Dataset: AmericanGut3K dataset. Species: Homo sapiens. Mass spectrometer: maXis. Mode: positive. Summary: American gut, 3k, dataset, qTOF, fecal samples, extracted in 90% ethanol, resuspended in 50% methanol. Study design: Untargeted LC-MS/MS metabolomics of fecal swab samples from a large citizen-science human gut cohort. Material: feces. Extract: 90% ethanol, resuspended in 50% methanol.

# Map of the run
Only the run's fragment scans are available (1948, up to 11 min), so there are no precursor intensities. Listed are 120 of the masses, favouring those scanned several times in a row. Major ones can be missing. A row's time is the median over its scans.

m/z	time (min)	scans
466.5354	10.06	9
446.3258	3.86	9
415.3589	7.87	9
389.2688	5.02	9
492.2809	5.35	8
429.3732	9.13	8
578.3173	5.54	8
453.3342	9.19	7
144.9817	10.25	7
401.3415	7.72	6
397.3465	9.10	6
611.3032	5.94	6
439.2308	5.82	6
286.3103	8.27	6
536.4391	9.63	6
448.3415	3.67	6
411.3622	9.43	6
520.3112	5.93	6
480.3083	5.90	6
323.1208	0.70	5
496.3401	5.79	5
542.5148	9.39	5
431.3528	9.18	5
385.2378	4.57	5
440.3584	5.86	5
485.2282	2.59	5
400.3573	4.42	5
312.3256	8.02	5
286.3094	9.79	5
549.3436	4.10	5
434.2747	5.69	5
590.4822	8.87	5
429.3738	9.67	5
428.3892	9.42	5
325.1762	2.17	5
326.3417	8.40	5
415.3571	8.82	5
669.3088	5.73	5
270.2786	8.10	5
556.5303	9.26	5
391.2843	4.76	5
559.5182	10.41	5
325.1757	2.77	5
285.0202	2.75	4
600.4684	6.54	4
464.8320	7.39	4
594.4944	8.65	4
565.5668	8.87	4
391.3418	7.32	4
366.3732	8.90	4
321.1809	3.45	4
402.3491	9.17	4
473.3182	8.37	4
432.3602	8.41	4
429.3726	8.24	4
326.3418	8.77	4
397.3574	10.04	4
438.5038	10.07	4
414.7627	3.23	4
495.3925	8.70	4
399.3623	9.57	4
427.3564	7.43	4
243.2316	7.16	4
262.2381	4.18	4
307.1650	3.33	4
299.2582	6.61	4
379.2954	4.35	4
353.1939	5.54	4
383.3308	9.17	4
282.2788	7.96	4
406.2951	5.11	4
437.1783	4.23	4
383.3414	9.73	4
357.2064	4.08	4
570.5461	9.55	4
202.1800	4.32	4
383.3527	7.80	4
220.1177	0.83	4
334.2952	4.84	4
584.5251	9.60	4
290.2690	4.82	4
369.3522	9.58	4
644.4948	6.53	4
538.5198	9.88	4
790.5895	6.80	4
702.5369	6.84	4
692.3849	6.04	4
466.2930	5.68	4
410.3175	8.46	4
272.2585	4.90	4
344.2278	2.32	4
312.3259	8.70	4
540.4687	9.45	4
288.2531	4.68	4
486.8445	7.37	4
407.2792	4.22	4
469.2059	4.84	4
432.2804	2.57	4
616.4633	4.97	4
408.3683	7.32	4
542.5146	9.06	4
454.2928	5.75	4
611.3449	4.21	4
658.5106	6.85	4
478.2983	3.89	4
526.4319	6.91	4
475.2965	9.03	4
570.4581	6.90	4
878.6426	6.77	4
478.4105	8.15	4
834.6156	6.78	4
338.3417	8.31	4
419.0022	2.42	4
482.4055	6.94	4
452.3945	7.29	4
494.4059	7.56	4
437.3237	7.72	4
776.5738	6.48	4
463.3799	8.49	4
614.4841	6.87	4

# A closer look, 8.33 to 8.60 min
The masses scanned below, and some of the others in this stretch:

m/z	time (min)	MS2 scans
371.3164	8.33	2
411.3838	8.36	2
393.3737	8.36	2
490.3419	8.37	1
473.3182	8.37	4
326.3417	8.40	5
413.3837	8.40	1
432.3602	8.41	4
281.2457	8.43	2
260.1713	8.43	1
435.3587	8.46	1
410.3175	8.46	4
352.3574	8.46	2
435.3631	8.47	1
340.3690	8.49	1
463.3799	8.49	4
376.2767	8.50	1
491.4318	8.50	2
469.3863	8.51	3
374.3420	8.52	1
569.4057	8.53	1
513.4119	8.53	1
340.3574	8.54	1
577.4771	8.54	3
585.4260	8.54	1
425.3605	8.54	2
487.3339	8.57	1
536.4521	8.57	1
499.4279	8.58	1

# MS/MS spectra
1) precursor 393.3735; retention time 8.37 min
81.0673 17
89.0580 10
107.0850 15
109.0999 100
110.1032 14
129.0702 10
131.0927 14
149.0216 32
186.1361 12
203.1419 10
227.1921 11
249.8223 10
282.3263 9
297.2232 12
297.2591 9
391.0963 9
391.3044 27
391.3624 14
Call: Ion formula probably C26H49O2+.

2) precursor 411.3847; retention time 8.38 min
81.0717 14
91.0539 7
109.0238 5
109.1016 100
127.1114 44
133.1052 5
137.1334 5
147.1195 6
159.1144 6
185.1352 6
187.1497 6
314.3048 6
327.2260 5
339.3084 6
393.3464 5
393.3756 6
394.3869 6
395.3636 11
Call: Ion formula probably C26H51O3+. Confidence 0.60.
Fragment ions:
  91.0539 C7H7+
  109.1016 C8H13+
  127.1114 C8H15O+
Candidates for C26H50O3 [M+H]+, with the chance of each:
  4-(oxolan-2-yl)butan-2-yl octadecanoate, CCCCCCCCCCCCCCCCCC(=O)OC(C)CCC1CCCO1, p=8%
  6-(oxiran-2-yl)hexyl octadecanoate, CCCCCCCCCCCCCCCCCC(=O)OCCCCCCC1CO1, p=4%
  none of these, p=88%

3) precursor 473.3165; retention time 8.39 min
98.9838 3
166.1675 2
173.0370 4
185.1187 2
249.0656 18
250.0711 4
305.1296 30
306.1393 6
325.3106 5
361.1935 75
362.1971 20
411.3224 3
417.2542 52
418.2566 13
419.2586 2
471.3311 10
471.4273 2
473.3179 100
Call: Likely formula C29H45O3P ([M+H]+, ion C29H46O3P+). Confidence 0.92. Likely class: Benzene and substituted derivatives.
Fragment ions:
  173.0370 C7H10O3P+
  249.0656 C13H14O3P+
  305.1296 C17H22O3P+
  361.1935 C21H30O3P+
  417.2542 C25H38O3P+ (loss of C4H8)
  473.3179 C29H46O3P+ precursor
Candidates for C29H45O3P [M+H]+, with the chance of each:
  CC(C)(C)c1ccc(OP(C)(=O)Oc2ccc(C(C)(C)C)cc2C(C)(C)C)c(C(C)(C)C)c1, p=25%
  bis(2,4-ditert-butylphenyl) methyl phosphite, COP(Oc1ccc(C(C)(C)C)cc1C(C)(C)C)Oc1ccc(C(C)(C)C)cc1C(C)(C)C, p=14%
  Cc1cc(C(C)(C)C)c(OP(O)Oc2ccc(C(C)(C)C)cc2C(C)(C)C)c(C(C)(C)C)c1, p=11%
  none of these, p=50%

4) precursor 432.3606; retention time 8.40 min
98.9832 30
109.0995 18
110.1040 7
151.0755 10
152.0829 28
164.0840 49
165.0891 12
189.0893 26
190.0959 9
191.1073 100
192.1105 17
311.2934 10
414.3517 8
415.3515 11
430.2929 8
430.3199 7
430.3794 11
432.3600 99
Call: Formula candidates: C24H51NO3P+ 0.24.

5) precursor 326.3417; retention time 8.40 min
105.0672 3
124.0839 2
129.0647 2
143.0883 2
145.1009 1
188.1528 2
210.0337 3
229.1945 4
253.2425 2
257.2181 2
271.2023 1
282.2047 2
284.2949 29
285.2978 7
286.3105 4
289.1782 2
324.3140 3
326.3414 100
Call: Ion formula probably C21H44NO+. Confidence 0.89.
Fragment ions:
  284.2949 C18H38NO+ (loss of C3H6)
  286.3105 C18H40NO+ (loss of C3H4)
  326.3414 C21H44NO+ precursor
Candidates for C21H43NO [M+H]+, with the chance of each:
  N-propan-2-yloctadecanamide, CCCCCCCCCCCCCCCCCC(=O)NC(C)C, p=12%
  16-methyl-N-propan-2-ylheptadecanamide, CC(C)CCCCCCCCCCCCCCC(=O)NC(C)C, p=5%
  none of these, p=83%

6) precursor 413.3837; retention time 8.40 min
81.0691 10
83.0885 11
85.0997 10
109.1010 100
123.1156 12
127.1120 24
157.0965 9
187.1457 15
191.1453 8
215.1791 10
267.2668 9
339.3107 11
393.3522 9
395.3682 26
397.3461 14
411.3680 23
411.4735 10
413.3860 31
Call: Formula candidates: C23H49N4O2+ 0.11. Fragments with one fitting formula: 127.1120 C8H15O+, 109.1010 C8H13+, 81.0691 C6H9+.

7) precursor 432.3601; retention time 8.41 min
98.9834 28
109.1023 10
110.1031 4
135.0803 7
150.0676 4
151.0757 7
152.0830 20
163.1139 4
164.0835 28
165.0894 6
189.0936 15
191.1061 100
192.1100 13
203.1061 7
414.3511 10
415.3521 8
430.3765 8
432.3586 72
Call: Formula candidates: C24H51NO3P+ 0.13.

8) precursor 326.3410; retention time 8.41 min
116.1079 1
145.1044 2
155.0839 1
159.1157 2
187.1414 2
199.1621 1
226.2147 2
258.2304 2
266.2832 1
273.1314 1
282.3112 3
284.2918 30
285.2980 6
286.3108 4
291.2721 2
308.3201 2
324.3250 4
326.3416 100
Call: Ion formula C21H44NO+; adduct and structure open. This scan alone may not settle the call.

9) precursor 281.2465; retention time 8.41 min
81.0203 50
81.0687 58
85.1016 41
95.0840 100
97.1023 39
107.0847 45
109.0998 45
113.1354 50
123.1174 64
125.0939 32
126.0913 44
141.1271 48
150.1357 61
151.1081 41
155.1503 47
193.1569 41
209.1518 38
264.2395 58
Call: Ion formula C18H33O2+; adduct and structure open. This scan alone may not settle the call. Much of the strong signal is not assigned to this ion.

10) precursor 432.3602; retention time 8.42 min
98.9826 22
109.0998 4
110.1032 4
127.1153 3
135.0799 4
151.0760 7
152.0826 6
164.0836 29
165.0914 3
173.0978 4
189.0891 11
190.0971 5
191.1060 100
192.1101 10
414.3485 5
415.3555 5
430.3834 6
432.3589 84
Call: Formula candidates: C26H46N3O2+ 0.38. Fragments with one fitting formula: 151.0760 C9H11O2+.

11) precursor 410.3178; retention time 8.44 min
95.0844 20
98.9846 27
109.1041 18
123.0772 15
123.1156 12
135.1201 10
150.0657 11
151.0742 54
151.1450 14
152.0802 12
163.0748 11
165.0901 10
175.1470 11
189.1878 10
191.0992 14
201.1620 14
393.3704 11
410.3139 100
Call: Unknown.

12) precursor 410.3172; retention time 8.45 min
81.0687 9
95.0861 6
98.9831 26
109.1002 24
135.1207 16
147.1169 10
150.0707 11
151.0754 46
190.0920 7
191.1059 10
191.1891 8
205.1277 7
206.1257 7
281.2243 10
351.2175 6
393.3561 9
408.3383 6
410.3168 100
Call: Fragments with one fitting formula: 147.1169 C11H15+, 109.1002 C8H13+, 95.0861 C7H11+.

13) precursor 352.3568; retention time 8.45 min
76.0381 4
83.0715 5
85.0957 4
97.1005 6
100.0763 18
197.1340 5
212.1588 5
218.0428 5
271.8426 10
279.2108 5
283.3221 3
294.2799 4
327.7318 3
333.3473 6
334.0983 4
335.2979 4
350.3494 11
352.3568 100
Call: Ion formula probably C23H46NO+. This scan alone may not settle the call.

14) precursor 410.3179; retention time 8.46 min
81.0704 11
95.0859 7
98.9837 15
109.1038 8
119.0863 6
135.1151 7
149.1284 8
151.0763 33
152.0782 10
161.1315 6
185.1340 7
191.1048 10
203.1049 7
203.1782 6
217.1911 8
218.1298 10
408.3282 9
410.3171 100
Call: Fragments with one fitting formula: 161.1315 C12H17+, 119.0863 C9H11+, 95.0859 C7H11+, 81.0704 C6H9+.

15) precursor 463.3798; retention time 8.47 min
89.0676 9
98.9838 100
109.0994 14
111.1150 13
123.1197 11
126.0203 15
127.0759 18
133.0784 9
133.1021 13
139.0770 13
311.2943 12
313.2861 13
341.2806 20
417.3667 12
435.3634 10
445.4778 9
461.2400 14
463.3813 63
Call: Fragments with one fitting formula: 127.0759 C7H11O2+.

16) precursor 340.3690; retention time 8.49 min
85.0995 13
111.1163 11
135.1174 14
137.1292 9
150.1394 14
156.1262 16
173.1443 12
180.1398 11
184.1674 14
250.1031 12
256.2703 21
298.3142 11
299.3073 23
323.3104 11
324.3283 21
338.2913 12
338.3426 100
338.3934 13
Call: Fragments with one fitting formula: 135.1174 C10H15+, 111.1163 C8H15+.

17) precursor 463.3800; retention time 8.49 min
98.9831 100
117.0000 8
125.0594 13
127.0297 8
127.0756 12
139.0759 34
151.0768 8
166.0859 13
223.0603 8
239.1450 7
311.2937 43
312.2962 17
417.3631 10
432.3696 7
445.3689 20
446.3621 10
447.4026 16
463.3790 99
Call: Ion formula C29H51O4+; adduct and structure open. This scan alone may not settle the call.

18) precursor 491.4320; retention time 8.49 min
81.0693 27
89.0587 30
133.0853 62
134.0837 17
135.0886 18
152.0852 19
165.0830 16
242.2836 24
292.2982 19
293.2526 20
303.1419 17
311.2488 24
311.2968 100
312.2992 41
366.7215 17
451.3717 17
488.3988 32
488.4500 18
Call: Fragments with one fitting formula: 89.0587 C4H9O2+, 81.0693 C6H9+.

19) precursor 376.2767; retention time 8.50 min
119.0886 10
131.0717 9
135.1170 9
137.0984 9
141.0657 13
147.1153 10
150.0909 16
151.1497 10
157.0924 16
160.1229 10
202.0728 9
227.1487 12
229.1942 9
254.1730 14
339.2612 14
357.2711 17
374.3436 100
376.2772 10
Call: Fragments with one fitting formula: 135.1170 C10H15+.

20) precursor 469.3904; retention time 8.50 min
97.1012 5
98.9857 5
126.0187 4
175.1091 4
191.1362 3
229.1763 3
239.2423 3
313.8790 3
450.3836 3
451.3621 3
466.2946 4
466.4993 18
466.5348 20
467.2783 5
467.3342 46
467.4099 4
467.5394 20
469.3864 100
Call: Fragments with one fitting formula: 126.0187 C5H4NO3+, 97.1012 C7H13+.

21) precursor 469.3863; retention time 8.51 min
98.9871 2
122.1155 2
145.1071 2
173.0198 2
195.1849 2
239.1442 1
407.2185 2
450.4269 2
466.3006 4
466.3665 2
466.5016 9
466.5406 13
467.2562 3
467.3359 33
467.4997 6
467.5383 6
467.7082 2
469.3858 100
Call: Ion formula probably C26H54NaO5+. This ion alone may not settle the call.

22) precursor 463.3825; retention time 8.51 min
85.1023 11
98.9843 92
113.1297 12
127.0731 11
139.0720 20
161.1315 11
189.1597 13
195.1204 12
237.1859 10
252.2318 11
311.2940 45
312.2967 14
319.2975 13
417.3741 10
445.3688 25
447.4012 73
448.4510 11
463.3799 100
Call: Fragments with one fitting formula: 161.1315 C12H17+.

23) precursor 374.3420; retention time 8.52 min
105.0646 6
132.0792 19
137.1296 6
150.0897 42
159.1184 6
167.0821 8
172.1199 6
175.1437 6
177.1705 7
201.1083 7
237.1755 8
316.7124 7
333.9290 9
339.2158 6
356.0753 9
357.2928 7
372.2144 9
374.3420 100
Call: Ion formula probably C25H44NO+.

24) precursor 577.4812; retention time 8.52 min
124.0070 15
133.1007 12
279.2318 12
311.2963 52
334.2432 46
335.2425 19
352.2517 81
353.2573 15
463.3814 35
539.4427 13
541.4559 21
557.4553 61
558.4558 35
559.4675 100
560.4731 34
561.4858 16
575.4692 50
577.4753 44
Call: Ion formula probably C36H65O5+.

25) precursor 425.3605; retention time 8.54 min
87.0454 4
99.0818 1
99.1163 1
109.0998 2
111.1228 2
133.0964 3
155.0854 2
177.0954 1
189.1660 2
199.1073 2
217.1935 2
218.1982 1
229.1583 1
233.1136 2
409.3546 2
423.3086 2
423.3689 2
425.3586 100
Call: Ion formula probably C26H49O4+. This scan alone may not settle the call.

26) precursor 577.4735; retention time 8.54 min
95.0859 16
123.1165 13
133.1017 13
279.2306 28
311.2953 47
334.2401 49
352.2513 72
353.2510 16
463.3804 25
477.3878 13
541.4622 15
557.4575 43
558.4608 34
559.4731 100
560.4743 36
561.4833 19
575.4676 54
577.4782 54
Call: Fragments with one fitting formula: 133.1017 C10H13+, 123.1165 C9H15+, 95.0859 C7H11+.

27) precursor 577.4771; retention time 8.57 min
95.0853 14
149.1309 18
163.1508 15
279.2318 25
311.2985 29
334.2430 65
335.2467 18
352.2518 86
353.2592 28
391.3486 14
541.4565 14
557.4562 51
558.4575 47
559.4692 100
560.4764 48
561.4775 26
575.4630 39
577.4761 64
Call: Precursor loses 2 H2O to 541.4565. Fragments with one fitting formula: 95.0853 C7H11+.

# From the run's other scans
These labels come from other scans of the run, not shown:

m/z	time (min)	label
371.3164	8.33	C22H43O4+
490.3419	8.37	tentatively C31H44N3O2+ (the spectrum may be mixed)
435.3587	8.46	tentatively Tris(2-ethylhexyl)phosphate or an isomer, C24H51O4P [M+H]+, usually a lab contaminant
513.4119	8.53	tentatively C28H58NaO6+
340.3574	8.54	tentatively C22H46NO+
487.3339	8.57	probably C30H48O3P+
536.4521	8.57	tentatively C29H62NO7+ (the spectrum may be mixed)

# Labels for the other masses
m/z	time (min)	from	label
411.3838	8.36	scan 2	tentatively C26H51O3+
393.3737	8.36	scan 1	tentatively C26H49O2+
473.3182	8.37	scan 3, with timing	probably C29H45O3P [M+H]+, though it may just be [M+K]+ of the molecule that gives 435.3587 (tentatively Tris(2-ethylhexyl)phosphate or an isomer), usually a lab contaminant
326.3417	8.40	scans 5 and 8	tentatively C21H44NO+
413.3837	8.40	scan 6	no label
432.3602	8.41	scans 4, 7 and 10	no label
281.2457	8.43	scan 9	probably C18H33O2+ (the spectrum may be mixed)
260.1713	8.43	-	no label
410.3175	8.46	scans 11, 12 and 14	no label
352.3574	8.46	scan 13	tentatively C23H46NO+
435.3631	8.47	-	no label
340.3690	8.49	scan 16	no label
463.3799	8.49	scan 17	probably C29H51O4+
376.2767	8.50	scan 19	no label
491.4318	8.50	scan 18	no label
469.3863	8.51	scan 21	tentatively C26H54NaO5+
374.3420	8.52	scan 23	tentatively C25H44NO+
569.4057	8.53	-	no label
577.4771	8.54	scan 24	tentatively C36H65O5+
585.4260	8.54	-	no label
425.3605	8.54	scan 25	tentatively C26H49O4+
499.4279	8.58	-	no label